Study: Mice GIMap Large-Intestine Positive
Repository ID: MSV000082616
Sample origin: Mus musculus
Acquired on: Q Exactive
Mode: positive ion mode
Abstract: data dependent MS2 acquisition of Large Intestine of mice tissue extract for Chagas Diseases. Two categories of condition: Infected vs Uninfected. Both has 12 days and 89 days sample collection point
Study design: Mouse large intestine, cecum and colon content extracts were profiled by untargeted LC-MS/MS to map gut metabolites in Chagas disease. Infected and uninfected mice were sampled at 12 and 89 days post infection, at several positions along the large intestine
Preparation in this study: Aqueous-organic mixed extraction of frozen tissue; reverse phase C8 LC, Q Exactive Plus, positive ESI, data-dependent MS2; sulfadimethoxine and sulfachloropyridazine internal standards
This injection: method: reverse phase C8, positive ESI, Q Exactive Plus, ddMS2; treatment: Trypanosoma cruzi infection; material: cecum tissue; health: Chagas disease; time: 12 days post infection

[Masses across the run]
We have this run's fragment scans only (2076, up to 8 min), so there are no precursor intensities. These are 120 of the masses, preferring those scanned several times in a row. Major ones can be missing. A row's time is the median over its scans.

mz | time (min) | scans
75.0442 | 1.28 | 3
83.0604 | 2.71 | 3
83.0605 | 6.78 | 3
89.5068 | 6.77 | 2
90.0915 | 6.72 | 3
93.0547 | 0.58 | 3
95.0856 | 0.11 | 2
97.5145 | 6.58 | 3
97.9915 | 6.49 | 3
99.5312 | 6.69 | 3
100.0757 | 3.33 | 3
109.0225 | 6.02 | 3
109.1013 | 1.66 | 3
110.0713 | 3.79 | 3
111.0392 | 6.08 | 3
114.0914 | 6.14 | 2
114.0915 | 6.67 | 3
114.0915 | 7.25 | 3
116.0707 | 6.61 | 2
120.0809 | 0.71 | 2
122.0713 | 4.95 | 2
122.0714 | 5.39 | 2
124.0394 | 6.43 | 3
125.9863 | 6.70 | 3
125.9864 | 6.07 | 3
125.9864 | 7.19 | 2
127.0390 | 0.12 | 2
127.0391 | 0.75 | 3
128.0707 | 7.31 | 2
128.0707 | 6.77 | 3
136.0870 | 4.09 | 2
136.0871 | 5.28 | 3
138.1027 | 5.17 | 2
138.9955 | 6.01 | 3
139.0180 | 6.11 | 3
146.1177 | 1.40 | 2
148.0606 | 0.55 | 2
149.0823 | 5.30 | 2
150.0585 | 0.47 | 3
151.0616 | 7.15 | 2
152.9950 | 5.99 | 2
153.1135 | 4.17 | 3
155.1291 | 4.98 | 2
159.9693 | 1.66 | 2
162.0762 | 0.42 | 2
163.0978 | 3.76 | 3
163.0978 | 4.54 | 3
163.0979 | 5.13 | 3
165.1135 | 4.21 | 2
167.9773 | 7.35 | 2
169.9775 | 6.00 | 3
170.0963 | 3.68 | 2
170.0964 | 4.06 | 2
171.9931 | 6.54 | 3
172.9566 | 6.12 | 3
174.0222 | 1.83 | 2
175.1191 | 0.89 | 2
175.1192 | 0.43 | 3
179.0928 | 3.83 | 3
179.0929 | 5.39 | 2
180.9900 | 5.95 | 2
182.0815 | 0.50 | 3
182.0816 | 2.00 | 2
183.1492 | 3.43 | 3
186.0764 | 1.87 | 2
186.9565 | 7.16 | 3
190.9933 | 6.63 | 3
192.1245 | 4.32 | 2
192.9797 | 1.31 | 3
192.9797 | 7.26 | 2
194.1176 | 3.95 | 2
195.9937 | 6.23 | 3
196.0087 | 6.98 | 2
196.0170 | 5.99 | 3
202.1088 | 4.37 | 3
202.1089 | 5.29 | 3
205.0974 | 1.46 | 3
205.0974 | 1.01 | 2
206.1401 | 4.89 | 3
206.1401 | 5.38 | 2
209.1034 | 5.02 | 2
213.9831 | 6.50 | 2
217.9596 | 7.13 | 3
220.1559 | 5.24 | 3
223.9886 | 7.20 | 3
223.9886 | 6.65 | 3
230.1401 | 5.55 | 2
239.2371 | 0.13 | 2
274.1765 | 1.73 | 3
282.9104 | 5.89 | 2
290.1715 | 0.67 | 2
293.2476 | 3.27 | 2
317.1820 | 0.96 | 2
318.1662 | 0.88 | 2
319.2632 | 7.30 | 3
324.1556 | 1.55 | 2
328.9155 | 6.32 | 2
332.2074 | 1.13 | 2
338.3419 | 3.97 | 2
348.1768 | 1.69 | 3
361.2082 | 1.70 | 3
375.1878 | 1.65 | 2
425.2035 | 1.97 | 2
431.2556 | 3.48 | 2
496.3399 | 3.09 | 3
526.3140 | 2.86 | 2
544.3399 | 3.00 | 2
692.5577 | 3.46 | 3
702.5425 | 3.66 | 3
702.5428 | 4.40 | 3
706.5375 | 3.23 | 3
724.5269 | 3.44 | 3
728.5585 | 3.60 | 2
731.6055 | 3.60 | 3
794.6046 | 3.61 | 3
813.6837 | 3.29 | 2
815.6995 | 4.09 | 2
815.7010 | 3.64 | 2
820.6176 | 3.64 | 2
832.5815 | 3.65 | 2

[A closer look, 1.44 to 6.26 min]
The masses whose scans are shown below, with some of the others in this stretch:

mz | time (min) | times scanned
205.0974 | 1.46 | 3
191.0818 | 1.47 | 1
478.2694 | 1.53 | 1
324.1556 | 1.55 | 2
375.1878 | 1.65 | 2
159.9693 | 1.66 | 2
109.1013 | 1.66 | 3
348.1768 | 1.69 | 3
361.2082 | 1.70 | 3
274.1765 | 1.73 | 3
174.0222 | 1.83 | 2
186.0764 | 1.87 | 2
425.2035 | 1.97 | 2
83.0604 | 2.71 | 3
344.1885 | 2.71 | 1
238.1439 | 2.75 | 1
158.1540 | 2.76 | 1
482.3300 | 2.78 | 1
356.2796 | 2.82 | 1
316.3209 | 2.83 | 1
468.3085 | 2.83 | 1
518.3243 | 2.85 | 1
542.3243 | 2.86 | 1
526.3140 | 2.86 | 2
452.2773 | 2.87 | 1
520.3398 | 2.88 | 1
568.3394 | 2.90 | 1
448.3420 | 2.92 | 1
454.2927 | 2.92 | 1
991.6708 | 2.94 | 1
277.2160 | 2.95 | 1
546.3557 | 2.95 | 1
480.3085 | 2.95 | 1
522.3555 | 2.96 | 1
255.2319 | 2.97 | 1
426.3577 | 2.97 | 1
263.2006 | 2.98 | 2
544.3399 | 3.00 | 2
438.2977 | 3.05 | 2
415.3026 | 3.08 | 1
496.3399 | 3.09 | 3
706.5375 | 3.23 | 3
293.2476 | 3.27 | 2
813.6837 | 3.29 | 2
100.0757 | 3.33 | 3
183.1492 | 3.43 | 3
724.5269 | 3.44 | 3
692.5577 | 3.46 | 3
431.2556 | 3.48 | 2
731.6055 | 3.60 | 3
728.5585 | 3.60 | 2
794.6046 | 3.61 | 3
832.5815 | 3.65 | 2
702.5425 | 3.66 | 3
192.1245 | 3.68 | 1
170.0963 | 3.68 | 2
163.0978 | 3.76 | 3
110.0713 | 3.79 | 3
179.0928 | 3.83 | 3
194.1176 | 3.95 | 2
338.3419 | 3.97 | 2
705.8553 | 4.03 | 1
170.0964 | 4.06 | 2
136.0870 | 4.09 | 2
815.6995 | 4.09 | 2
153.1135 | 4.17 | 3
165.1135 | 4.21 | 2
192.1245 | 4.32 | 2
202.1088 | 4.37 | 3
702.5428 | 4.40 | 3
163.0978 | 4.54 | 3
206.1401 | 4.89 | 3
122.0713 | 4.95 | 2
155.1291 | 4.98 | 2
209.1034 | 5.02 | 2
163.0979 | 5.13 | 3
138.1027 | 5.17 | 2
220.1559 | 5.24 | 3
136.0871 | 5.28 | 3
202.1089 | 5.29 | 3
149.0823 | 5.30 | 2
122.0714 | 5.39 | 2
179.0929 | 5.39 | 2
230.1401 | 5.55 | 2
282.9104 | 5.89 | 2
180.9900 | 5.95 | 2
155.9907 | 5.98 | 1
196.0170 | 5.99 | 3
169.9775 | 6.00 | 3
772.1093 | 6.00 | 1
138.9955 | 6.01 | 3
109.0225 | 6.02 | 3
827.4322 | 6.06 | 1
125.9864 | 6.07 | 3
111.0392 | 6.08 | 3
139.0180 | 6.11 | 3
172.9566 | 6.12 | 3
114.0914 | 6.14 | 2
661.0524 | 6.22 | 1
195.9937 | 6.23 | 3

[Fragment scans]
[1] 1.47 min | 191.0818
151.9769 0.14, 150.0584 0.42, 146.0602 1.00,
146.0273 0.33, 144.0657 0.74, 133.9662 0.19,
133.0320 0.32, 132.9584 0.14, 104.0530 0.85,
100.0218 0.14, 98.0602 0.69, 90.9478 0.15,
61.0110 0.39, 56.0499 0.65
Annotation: Ion formula probably C10H11N2O2+. Another ion of the same compound would help confirm this. Some main peaks are unassigned, so the spectrum may be mixed.

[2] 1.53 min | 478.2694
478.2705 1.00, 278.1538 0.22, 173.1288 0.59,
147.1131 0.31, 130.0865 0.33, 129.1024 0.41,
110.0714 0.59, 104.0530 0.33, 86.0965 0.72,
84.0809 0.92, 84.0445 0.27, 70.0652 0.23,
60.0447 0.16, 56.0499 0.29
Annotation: Likely formula C20H39N5O6S ([M+H]+, ion C20H40N5O6S+). Estimated probability 0.83. Likely class: Polypeptides.
Ranked candidates for C20H39N5O6S [M+H]+:
- 0.06 CCC(C)C(NC(=O)C(N)CO)C(=O)NC(CCSC)C(=O)NC(CCCCN)C(=O)O (in silico)
- 0.04 CSCCC(NC(=O)C(CC(C)C)NC(=O)C(N)CO)C(=O)NC(CCCCN)C(=O)O (in silico)
- 0.90 other
Peaks:
- m/z 478.2705 precursor
- m/z 278.1538 C11H24N3O3S+
- m/z 173.1288 C8H17N2O2+
- m/z 147.1131 C6H15N2O2+
- m/z 130.0865 C6H12NO2+
- m/z 129.1024 C6H13N2O+
- m/z 110.0714 C5H8N3+
- m/z 104.0530 C4H10NS+
- m/z 86.0965 C5H12N+
- m/z 84.0809 C5H10N+
- m/z 84.0445 C4H6NO+
- m/z 70.0652 C4H8N+
- m/z 60.0447 C2H6NO+
- m/z 56.0499 C3H6N+

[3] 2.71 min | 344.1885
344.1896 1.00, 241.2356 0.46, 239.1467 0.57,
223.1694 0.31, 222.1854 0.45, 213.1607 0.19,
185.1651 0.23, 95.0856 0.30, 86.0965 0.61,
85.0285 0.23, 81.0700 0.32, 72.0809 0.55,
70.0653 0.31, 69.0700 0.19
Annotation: Ion formula probably C17H30NO4S+. Estimated probability 0.69.
Peaks:
- m/z 344.1896 precursor
- m/z 239.1467 C14H23OS+ (C3H7NO3 lost)
- m/z 223.1694 C14H23O2+ (C3H7NO2S lost)
- m/z 222.1854 C14H24NO+ (C3H6O3S lost)
- m/z 95.0856 C7H11+
- m/z 86.0965 C5H12N+
- m/z 85.0285 C4H5O2+
- m/z 81.0700 C6H9+
- m/z 72.0809 C4H10N+
- m/z 70.0653 C4H8N+
- m/z 69.0700 C5H9+

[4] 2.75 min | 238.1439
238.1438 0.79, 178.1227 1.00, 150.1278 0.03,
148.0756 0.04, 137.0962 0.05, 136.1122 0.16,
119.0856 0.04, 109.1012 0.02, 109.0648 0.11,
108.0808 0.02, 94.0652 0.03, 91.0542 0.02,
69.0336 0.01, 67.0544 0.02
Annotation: Likely formula C13H19NO3 ([M+H]+, ion C13H20NO3+). Estimated probability 0.88. Likely class: Azoles.
Peaks:
- m/z 238.1438 precursor
- m/z 178.1227 C11H16NO+ (C2H4O2 lost)
- m/z 148.0756 C9H10NO+ (C4H10O2 lost)
- m/z 137.0962 C9H13O+ (C4H7NO2 lost)
- m/z 136.1122 C9H14N+ (C4H6O3 lost)
- m/z 109.0648 C7H9O+ (C6H11NO2 lost)

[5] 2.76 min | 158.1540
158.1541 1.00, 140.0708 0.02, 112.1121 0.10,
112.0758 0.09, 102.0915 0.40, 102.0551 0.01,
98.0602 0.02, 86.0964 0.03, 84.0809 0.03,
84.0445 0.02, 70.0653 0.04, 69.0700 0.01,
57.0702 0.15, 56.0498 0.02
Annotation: Likely formula C9H19NO ([M+H]+, ion C9H20NO+). Estimated probability 0.99.
Ranked candidates for C9H19NO [M+H]+:
- 0.12 N,N-dibutylformamide, CCCCN(C=O)CCCC
- 0.04 N-(2-methylpropyl)pentanamide, CCCCC(=O)NCC(C)C
- 0.84 other
Peaks:
- m/z 158.1541 precursor
- m/z 112.1121 C7H14N+ (C2H6O lost)
- m/z 102.0915 C5H12NO+ (C4H8 lost)
- m/z 86.0964 C5H12N+ (C4H8O lost)
- m/z 84.0809 C5H10N+ (C4H10O lost)
- m/z 70.0653 C4H8N+ (C5H12O lost)
- m/z 57.0702 C4H9+ (C5H11NO lost)
- m/z 56.0498 C3H6N+ (C6H14O lost)

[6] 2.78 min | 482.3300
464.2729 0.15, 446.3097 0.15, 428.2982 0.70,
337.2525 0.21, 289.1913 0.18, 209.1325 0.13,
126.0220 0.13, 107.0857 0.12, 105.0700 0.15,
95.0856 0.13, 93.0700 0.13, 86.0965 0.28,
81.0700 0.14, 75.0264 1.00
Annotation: Likely formula C27H47NO4S ([M+H]+, ion C27H48NO4S+). Estimated probability 0.95. Likely class: Steroids and steroid derivatives.
Ranked candidates for C27H47NO4S [M+H]+:
- 0.45 CSCCNC(=O)CCC(C)C1CCC2C3C(O)CC4CC(O)CCC4(C)C3CC(O)C12C
- 0.14 CSCCNC(=O)CCC(C)C1CCC2C3C(O)C(O)C4CC(O)CCC4(C)C3CCC12C
- 0.03 CSCCNC(=O)CCC(C)C1C(O)CC2C3C(O)CC4CC(O)CCC4(C)C3CCC21C (in silico)
- 0.38 other
Peaks:
- m/z 446.3097 C27H44NO2S+ (2 H2O lost)
- m/z 428.2982 C27H42NOS+ (3 H2O lost)
- m/z 337.2525 C24H33O+
- m/z 209.1325 C16H17+
- m/z 126.0220 C2H8NO3S+
- m/z 107.0857 C8H11+
- m/z 105.0700 C8H9+
- m/z 95.0856 C7H11+
- m/z 93.0700 C7H9+
- m/z 86.0965 C5H12N+
- m/z 81.0700 C6H9+
- m/z 75.0264 C3H7S+

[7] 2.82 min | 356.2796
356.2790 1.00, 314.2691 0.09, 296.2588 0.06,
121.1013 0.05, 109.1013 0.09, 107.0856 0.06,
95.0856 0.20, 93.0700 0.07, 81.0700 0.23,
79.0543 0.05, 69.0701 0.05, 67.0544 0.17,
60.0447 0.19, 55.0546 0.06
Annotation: The ion is C20H38NO4+. Estimated probability 1.00.
Peaks:
- m/z 356.2790 precursor
- m/z 314.2691 C18H36NO3+ (C2H2O lost)
- m/z 296.2588 C18H34NO2+ (C2H4O2 lost)
- m/z 121.1013 C9H13+
- m/z 109.1013 C8H13+
- m/z 107.0856 C8H11+
- m/z 95.0856 C7H11+
- m/z 93.0700 C7H9+
- m/z 81.0700 C6H9+
- m/z 79.0543 C6H7+
- m/z 69.0701 C5H9+
- m/z 67.0544 C5H7+
- m/z 60.0447 C2H6NO+
- m/z 55.0546 C4H7+

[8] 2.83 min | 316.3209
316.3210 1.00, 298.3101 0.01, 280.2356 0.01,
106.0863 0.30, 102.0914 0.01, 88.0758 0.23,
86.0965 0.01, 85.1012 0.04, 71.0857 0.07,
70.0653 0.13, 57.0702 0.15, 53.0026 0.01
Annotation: The ion is C19H42NO2+. Estimated probability 1.00.
Peaks:
- m/z 316.3210 precursor
- m/z 85.1012 C6H13+
- m/z 71.0857 C5H11+
- m/z 57.0702 C4H9+

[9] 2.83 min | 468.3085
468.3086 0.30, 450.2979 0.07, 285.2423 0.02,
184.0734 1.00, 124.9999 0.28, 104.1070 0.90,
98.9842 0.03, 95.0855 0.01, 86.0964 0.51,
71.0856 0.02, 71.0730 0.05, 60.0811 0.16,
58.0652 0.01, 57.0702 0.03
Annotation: LPC 14:0, C22H46NO7P, [M+H]+; lysophosphatidylcholine by its class-specific fragments.
Peaks:
- m/z 468.3086 precursor
- m/z 450.2979 C22H45NO6P+ (H2O lost)
- m/z 184.0734 C5H15NO4P+
- m/z 124.9999 C2H6O4P+
- m/z 104.1070 C5H14NO+
- m/z 86.0964 C5H12N+
- m/z 60.0811 C3H10N+

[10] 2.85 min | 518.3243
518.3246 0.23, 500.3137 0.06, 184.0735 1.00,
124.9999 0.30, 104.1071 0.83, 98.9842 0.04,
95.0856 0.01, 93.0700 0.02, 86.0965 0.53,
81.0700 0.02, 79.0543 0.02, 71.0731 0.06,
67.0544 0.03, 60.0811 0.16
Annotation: The ion is C24H50NNaO7P+. Estimated probability 0.95. Likely class: Glycerophospholipids. Another ion of the same compound would help confirm this.
Peaks:
- m/z 518.3246 precursor
- m/z 500.3137 C24H48NNaO6P+ (H2O lost)
- m/z 104.1071 C5H14NO+
- m/z 86.0965 C5H12N+
- m/z 60.0811 C3H10N+

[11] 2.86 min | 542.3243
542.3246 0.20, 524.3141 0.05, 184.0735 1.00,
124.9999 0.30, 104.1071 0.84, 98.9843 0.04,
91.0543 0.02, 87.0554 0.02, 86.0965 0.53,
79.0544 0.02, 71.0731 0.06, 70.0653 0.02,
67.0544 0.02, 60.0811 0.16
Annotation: The ion is C26H50NNaO7P+. Another ion of the same compound would help confirm this. Estimated probability 0.96.
Peaks:
- m/z 542.3246 precursor
- m/z 104.1071 C5H14NO+
- m/z 86.0965 C5H12N+
- m/z 60.0811 C3H10N+

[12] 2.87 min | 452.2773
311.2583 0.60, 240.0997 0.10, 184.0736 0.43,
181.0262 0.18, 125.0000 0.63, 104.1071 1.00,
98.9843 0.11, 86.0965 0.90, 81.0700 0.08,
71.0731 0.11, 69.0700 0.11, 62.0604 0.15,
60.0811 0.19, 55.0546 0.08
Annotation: The ion is C21H43NO7P+. Estimated probability 0.99. Likely class: Glycerophospholipids.
Peaks:
- m/z 311.2583 C19H35O3+ (C2H8NO4P lost)
- m/z 240.0997 C8H19NO5P+
- m/z 184.0736 C5H15NO4P+
- m/z 181.0262 C5H10O5P+
- m/z 125.0000 C2H6O4P+
- m/z 104.1071 C5H14NO+
- m/z 98.9843 H4O4P+
- m/z 86.0965 C5H12N+
- m/z 81.0700 C6H9+
- m/z 69.0700 C5H9+
- m/z 62.0604 C2H8NO+
- m/z 60.0811 C3H10N+
- m/z 55.0546 C4H7+

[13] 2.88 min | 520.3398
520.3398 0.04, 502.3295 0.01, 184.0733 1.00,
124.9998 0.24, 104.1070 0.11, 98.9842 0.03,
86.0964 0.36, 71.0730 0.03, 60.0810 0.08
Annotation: [M+H]+ of LPC 18:2, C26H50NO7P (rule-based lipid annotation).
Peaks:
- m/z 520.3398 precursor
- m/z 184.0733 C5H15NO4P+
- m/z 124.9998 C2H6O4P+
- m/z 104.1070 C5H14NO+
- m/z 86.0964 C5H12N+
- m/z 60.0810 C3H10N+

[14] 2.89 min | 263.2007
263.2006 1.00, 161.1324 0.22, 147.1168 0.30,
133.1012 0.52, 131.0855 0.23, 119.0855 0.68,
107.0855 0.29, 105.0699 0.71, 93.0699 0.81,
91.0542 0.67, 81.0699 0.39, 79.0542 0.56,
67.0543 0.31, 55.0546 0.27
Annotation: The ion is C17H27O2+. Estimated probability 1.00.
Peaks:
- m/z 263.2006 precursor
- m/z 161.1324 C12H17+ (C5H10O2 lost)
- m/z 147.1168 C11H15+ (C6H12O2 lost)
- m/z 133.1012 C10H13+ (C7H14O2 lost)
- m/z 131.0855 C10H11+ (C7H16O2 lost)
- m/z 119.0855 C9H11+ (C8H16O2 lost)
- m/z 107.0855 C8H11+ (C9H16O2 lost)
- m/z 105.0699 C8H9+ (C9H18O2 lost)
- m/z 93.0699 C7H9+ (C10H18O2 lost)
- m/z 91.0542 C7H7+ (C10H20O2 lost)
- m/z 81.0699 C6H9+ (C11H18O2 lost)
- m/z 79.0542 C6H7+ (C11H20O2 lost)
- m/z 67.0543 C5H7+ (C12H20O2 lost)
- m/z 55.0546 C4H7+

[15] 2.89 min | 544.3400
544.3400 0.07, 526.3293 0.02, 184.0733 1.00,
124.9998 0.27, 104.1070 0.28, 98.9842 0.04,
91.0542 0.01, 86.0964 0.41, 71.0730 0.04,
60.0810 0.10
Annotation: The ion is C26H52NNaO7P+. Estimated probability 0.90. Likely class: Glycerophospholipids. Another ion of the same compound would help confirm this.
Peaks:
- m/z 544.3400 precursor
- m/z 104.1070 C5H14NO+
- m/z 86.0964 C5H12N+
- m/z 60.0810 C3H10N+

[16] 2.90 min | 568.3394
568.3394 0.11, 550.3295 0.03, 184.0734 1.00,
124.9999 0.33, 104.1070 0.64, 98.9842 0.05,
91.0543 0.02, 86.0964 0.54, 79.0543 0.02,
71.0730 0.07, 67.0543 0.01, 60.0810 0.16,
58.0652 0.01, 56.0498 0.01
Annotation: [M+H]+ of LPC 22:6, C30H50NO7P (rule-based lipid annotation).
Peaks:
- m/z 568.3394 precursor
- m/z 184.0734 C5H15NO4P+
- m/z 124.9999 C2H6O4P+
- m/z 104.1070 C5H14NO+
- m/z 98.9842 H4O4P+
- m/z 86.0964 C5H12N+
- m/z 60.0810 C3H10N+

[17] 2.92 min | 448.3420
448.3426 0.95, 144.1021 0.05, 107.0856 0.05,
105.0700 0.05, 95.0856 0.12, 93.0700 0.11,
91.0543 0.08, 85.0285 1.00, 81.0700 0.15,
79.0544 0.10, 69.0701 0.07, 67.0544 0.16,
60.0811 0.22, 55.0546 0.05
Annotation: CAR 20:4, C27H45NO4, [M+H]+ (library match). Double-bond position and branching are not determined. Class: acylcarnitine.
Peaks:
- m/z 448.3426 precursor
- m/z 144.1021 C7H14NO2+
- m/z 107.0856 C8H11+
- m/z 105.0700 C8H9+
- m/z 95.0856 C7H11+
- m/z 93.0700 C7H9+
- m/z 91.0543 C7H7+
- m/z 85.0285 C4H5O2+
- m/z 81.0700 C6H9+
- m/z 79.0544 C6H7+
- m/z 69.0701 C5H9+
- m/z 67.0544 C5H7+
- m/z 60.0811 C3H10N+
- m/z 55.0546 C4H7+

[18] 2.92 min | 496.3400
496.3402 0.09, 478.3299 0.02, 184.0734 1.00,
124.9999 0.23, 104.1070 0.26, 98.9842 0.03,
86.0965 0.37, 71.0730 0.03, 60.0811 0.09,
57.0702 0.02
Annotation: lysophosphatidylcholine; LPC 16:0; C24H50NO7P; [M+H]+. The spectrum gives chain length, not branching or attachment site.
Peaks:
- m/z 496.3402 precursor
- m/z 184.0734 C5H15NO4P+
- m/z 124.9999 C2H6O4P+
- m/z 104.1070 C5H14NO+
- m/z 86.0965 C5H12N+
- m/z 60.0811 C3H10N+

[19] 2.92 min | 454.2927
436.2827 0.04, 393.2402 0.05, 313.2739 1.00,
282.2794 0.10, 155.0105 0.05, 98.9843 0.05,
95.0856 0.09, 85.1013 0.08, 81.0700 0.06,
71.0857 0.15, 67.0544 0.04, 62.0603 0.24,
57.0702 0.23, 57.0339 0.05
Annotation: Lipid: LPE 16:0 (C21H44NO7P, [M+H]+).
Peaks:
- m/z 436.2827 C21H43NO6P+ (H2O lost)
- m/z 393.2402 C19H38O6P+ (C2H7NO lost)
- m/z 313.2739 C19H37O3+ (C2H8NO4P lost)
- m/z 282.2794 C18H36NO+ (C3H9O6P lost)
- m/z 155.0105 C3H8O5P+
- m/z 98.9843 H4O4P+
- m/z 95.0856 C7H11+
- m/z 85.1013 C6H13+
- m/z 81.0700 C6H9+
- m/z 71.0857 C5H11+
- m/z 67.0544 C5H7+
- m/z 62.0603 C2H8NO+
- m/z 57.0702 C4H9+
- m/z 57.0339 C3H5O+

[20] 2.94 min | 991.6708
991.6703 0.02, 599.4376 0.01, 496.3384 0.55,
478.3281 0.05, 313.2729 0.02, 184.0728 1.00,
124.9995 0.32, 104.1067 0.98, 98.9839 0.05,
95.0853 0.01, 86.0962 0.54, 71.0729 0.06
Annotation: The ion is C48H101N2O14P2+. Estimated probability 0.98. Likely class: Glycerophospholipids.
Peaks:
- m/z 991.6703 precursor
- m/z 478.3281 C24H49NO6P+
- m/z 184.0728 C5H15NO4P+
- m/z 124.9995 C2H6O4P+
- m/z 104.1067 C5H14NO+
- m/z 98.9839 H4O4P+
- m/z 86.0962 C5H12N+

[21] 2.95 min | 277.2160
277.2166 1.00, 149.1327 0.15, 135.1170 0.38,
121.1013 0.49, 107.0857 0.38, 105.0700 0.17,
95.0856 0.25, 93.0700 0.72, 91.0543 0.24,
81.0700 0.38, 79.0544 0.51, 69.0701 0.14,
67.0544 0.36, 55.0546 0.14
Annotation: The ion is C18H29O2+. Estimated probability 1.00. Likely class: Fatty Acyls.
Peaks:
- m/z 277.2166 precursor
- m/z 149.1327 C11H17+ (C7H12O2 lost)
- m/z 135.1170 C10H15+ (C8H14O2 lost)
- m/z 121.1013 C9H13+ (C9H16O2 lost)
- m/z 107.0857 C8H11+ (C10H18O2 lost)
- m/z 105.0700 C8H9+ (C10H20O2 lost)
- m/z 95.0856 C7H11+ (C11H18O2 lost)
- m/z 93.0700 C7H9+ (C11H20O2 lost)
- m/z 91.0543 C7H7+ (C11H22O2 lost)
- m/z 81.0700 C6H9+ (C12H20O2 lost)
- m/z 79.0544 C6H7+ (C12H22O2 lost)
- m/z 69.0701 C5H9+
- m/z 67.0544 C5H7+
- m/z 55.0546 C4H7+

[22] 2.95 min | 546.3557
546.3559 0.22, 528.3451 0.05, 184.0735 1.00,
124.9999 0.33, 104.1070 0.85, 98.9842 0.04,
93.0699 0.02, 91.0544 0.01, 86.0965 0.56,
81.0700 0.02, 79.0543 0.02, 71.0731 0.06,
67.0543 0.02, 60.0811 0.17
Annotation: LPC 20:3, C28H52NO7P, [M+H]+; lysophosphatidylcholine by its class-specific fragments. The chain is known only by its carbons and double bonds.
Peaks:
- m/z 546.3559 precursor
- m/z 528.3451 C28H51NO6P+ (H2O lost)
- m/z 184.0735 C5H15NO4P+
- m/z 124.9999 C2H6O4P+
- m/z 104.1070 C5H14NO+
- m/z 98.9842 H4O4P+
- m/z 86.0965 C5H12N+
- m/z 60.0811 C3H10N+

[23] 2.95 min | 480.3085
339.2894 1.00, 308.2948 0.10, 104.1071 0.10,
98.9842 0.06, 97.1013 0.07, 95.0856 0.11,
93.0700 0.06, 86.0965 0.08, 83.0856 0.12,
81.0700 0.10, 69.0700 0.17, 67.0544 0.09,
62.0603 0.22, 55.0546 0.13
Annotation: Fragments are those of a lysophosphatidylethanolamine. Mass fits LPE 18:1, C23H46NO7P, as [M+H]+.
Peaks:
- m/z 339.2894 C21H39O3+ (C2H8NO4P lost)
- m/z 308.2948 C20H38NO+ (C3H9O6P lost)
- m/z 98.9842 H4O4P+
- m/z 97.1013 C7H13+
- m/z 95.0856 C7H11+
- m/z 93.0700 C7H9+
- m/z 83.0856 C6H11+
- m/z 81.0700 C6H9+
- m/z 69.0700 C5H9+
- m/z 67.0544 C5H7+
- m/z 62.0603 C2H8NO+
- m/z 55.0546 C4H7+

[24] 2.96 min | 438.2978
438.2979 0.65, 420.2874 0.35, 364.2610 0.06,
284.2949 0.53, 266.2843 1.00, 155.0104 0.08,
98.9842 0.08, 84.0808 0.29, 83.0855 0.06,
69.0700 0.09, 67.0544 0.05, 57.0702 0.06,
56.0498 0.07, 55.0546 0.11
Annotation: [M+H]+ of C21H44NO6P. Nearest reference: LPE O-16:1; the fit is partial. The chain is known only by its carbons and double bonds. Class: ether lysophosphatidylethanolamine.
Peaks:
- m/z 438.2979 precursor
- m/z 420.2874 C21H43NO5P+ (H2O lost)
- m/z 364.2610 C18H39NO4P+ (C3H6O2 lost)
- m/z 284.2949 C18H38NO+ (C3H7O5P lost)
- m/z 266.2843 C18H36N+ (C3H9O6P lost)
- m/z 155.0104 C3H8O5P+
- m/z 98.9842 H4O4P+
- m/z 84.0808 C5H10N+
- m/z 83.0855 C6H11+

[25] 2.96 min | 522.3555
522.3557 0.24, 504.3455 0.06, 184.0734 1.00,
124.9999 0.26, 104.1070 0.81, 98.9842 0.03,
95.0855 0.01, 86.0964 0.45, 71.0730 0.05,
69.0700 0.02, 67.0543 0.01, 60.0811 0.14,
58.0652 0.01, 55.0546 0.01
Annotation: Fragments are those of a lysophosphatidylcholine. Mass fits LPC 18:1, C26H52NO7P, as [M+H]+. Double-bond position and branching are not determined.
Peaks:
- m/z 522.3557 precursor
- m/z 504.3455 C26H51NO6P+ (H2O lost)
- m/z 184.0734 C5H15NO4P+
- m/z 124.9999 C2H6O4P+
- m/z 104.1070 C5H14NO+
- m/z 86.0964 C5H12N+
- m/z 60.0811 C3H10N+

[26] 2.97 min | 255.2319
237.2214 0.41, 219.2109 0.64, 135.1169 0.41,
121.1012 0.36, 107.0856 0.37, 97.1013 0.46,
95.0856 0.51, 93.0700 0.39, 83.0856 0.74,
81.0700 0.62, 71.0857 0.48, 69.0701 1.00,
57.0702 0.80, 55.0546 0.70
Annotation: The ion is C16H31O2+. Estimated probability 1.00. Likely class: Fatty Acyls.
Peaks:
- m/z 237.2214 C16H29O+ (H2O lost)
- m/z 219.2109 C16H27+ (2 H2O lost)
- m/z 135.1169 C10H15+
- m/z 121.1012 C9H13+
- m/z 107.0856 C8H11+
- m/z 97.1013 C7H13+ (C9H18O2 lost)
- m/z 95.0856 C7H11+ (C9H20O2 lost)
- m/z 93.0700 C7H9+
- m/z 83.0856 C6H11+ (C10H20O2 lost)
- m/z 81.0700 C6H9+ (C10H22O2 lost)
- m/z 71.0857 C5H11+ (C11H20O2 lost)
- m/z 69.0701 C5H9+ (C11H22O2 lost)
- m/z 57.0702 C4H9+ (C12H22O2 lost)
- m/z 55.0546 C4H7+

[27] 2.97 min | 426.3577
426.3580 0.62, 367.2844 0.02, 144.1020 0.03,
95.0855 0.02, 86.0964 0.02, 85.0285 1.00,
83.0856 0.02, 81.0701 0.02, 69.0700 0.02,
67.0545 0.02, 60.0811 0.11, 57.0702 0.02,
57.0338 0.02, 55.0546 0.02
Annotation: The ion is C25H48NO4+. Estimated probability 1.00. Likely class: Fatty Acyls.
Peaks:
- m/z 426.3580 precursor
- m/z 85.0285 C4H5O2+
- m/z 60.0811 C3H10N+

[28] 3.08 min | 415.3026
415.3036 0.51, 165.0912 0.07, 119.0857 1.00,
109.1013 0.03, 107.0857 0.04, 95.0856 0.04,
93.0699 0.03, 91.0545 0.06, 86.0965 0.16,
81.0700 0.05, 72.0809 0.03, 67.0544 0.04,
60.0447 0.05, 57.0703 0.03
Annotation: Low-mass fragments fit 119.0857 C9H11+, 91.0545 C7H7+, 86.0965 C5H12N+, 60.0447 C2H6NO+.

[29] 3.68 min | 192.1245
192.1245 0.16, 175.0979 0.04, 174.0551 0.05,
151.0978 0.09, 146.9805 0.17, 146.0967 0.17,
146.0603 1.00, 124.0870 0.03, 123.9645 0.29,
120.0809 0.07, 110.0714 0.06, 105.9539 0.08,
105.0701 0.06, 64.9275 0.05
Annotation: Ion formula probably C9H14N5+. Some main peaks are unassigned, so the spectrum may be mixed.

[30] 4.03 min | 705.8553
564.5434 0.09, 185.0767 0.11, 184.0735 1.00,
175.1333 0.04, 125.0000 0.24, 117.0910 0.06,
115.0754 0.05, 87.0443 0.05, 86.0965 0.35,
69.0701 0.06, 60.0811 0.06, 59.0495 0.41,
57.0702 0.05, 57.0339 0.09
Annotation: Low-mass fragments fit 117.0910 C6H13O2+, 115.0754 C6H11O2+, 87.0443 C4H7O2+, 86.0965 C5H12N+, 69.0701 C5H9+, 60.0811 C3H10N+, 59.0495 C3H7O+, 57.0339 C3H5O+.

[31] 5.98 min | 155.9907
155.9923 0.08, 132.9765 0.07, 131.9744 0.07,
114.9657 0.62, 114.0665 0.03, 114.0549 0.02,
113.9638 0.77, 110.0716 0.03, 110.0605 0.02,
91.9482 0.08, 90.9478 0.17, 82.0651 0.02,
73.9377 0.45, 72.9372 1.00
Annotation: Reads as inorganic or metal-containing ion. Estimated probability 0.80.

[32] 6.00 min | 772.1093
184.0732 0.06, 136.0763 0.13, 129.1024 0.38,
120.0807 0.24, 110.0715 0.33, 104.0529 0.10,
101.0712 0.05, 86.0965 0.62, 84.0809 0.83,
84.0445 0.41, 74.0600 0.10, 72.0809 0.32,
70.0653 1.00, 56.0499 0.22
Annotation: Low-mass fragments fit 136.0763 C8H10NO+, 129.1024 C6H13N2O+, 120.0807 C8H10N+, 110.0715 C5H8N3+, 101.0712 C4H9N2O+, 86.0965 C5H12N+, 84.0809 C5H10N+, 84.0445 C4H6NO+, 74.0600 C3H8NO+, 72.0809 C4H10N+, 70.0653 C4H8N+, 56.0499 C3H6N+.

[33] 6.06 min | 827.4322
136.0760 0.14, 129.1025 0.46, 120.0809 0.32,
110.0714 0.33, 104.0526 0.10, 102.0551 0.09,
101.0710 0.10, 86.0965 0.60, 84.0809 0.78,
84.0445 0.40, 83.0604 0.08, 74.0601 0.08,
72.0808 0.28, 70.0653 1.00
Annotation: Low-mass fragments fit 136.0760 C8H10NO+, 129.1025 C6H13N2O+, 120.0809 C8H10N+, 110.0714 C5H8N3+, 102.0551 C4H8NO2+, 101.0710 C4H9N2O+, 86.0965 C5H12N+, 84.0809 C5H10N+, 84.0445 C4H6NO+, 83.0604 C4H7N2+, 74.0601 C3H8NO+, 72.0808 C4H10N+, 70.0653 C4H8N+.

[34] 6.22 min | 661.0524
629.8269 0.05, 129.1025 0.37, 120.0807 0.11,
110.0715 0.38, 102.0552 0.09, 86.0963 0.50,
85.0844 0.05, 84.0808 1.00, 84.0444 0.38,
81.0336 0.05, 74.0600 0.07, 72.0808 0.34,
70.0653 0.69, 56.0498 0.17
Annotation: Low-mass fragments fit 129.1025 C6H13N2O+, 120.0807 C8H10N+, 110.0715 C5H8N3+, 102.0552 C4H8NO2+, 86.0963 C5H12N+, 84.0808 C5H10N+, 84.0444 C4H6NO+, 81.0336 C5H5O+, 74.0600 C3H8NO+, 72.0808 C4H10N+, 70.0653 C4H8N+, 56.0498 C3H6N+.

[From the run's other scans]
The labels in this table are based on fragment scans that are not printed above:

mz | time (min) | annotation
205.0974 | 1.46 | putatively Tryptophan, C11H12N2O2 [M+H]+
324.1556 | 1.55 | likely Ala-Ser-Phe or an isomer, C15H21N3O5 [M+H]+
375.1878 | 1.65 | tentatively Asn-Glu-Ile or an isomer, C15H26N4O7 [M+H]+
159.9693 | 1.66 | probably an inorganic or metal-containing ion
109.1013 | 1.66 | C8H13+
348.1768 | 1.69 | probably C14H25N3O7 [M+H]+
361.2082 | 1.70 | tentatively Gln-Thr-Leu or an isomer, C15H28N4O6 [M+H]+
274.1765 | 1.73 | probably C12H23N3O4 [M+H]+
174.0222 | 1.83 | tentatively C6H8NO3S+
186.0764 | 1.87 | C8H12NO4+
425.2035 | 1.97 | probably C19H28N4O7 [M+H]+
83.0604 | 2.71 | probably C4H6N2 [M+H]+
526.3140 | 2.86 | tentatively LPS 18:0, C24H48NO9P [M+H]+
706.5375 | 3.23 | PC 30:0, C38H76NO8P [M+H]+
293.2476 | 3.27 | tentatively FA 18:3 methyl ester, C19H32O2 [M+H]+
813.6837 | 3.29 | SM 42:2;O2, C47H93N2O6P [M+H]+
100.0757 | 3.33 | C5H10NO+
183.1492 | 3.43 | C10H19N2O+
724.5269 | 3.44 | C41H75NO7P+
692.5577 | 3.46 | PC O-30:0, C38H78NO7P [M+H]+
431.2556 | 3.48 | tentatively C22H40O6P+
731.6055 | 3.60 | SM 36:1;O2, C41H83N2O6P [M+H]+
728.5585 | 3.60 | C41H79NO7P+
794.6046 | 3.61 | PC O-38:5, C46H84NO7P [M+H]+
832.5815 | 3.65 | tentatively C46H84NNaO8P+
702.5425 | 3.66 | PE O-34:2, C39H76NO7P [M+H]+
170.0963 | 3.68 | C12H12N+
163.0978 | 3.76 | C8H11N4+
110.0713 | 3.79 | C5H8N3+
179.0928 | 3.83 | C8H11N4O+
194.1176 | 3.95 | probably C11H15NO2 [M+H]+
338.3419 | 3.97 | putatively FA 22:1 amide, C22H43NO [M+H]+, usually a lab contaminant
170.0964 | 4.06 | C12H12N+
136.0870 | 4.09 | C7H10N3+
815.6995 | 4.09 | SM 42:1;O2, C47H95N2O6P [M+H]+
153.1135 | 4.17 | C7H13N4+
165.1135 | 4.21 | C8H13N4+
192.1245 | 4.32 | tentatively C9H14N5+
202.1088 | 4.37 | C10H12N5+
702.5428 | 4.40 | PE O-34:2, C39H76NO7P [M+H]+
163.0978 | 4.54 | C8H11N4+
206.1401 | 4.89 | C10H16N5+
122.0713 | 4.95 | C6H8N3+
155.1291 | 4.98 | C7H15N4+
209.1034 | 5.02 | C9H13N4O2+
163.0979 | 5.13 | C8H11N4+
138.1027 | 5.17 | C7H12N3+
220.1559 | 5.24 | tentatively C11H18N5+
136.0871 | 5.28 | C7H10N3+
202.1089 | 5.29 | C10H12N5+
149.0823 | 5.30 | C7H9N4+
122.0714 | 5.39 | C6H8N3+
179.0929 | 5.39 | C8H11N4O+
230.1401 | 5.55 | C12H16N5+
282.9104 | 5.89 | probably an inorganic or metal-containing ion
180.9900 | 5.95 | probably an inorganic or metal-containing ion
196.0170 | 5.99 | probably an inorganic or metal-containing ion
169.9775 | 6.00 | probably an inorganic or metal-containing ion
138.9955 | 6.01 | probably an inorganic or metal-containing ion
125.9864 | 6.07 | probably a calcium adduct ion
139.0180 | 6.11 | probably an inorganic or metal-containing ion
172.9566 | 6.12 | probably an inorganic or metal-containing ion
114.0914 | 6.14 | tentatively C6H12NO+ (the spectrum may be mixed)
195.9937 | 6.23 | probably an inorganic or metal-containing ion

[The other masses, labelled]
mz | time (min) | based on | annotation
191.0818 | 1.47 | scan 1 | tentatively C10H11N2O2+ (the spectrum may be mixed)
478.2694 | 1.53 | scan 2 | probably C20H39N5O6S [M+H]+
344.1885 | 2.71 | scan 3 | tentatively C17H30NO4S+
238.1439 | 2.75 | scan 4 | probably C13H19NO3 [M+H]+
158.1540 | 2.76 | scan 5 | probably C9H19NO [M+H]+
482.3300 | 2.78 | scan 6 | probably C27H47NO4S [M+H]+
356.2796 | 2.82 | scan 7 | C20H38NO4+
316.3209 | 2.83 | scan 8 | C19H42NO2+
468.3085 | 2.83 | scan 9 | LPC 14:0, C22H46NO7P [M+H]+
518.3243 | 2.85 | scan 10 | probably C24H50NNaO7P+
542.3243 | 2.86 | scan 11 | probably C26H50NNaO7P+
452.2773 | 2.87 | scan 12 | C21H43NO7P+
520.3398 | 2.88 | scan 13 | LPC 18:2, C26H50NO7P [M+H]+
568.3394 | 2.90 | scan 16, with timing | LPC 22:6, C30H50NO7P [M+H]+, though it may just be [M+Na]+ of the molecule that gives 546.3557 (LPC 20:3)
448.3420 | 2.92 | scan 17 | putatively CAR 20:4, C27H45NO4 [M+H]+
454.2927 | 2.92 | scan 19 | LPE 16:0, C21H44NO7P [M+H]+
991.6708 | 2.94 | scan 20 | C48H101N2O14P2+
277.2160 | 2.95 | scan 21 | C18H29O2+
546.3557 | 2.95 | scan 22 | LPC 20:3, C28H52NO7P [M+H]+
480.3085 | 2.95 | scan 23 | LPE 18:1, C23H46NO7P [M+H]+
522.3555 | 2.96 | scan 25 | LPC 18:1, C26H52NO7P [M+H]+
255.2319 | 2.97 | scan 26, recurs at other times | C16H31O2+ (perhaps background, or a peak's tail)
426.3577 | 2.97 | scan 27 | C25H48NO4+
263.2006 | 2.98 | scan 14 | C17H27O2+
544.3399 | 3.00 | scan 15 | probably C26H52NNaO7P+
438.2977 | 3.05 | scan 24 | tentatively LPE O-16:1 or an isomer, C21H44NO6P [M+H]+
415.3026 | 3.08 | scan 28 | unassigned
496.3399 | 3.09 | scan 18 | LPC 16:0, C24H50NO7P [M+H]+
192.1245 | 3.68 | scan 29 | tentatively C9H14N5+ (the spectrum may be mixed)
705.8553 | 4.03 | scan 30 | unassigned
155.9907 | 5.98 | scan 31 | probably an inorganic or metal-containing ion
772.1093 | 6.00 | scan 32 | unassigned
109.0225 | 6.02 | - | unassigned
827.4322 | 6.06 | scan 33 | unassigned
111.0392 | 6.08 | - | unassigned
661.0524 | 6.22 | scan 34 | unassigned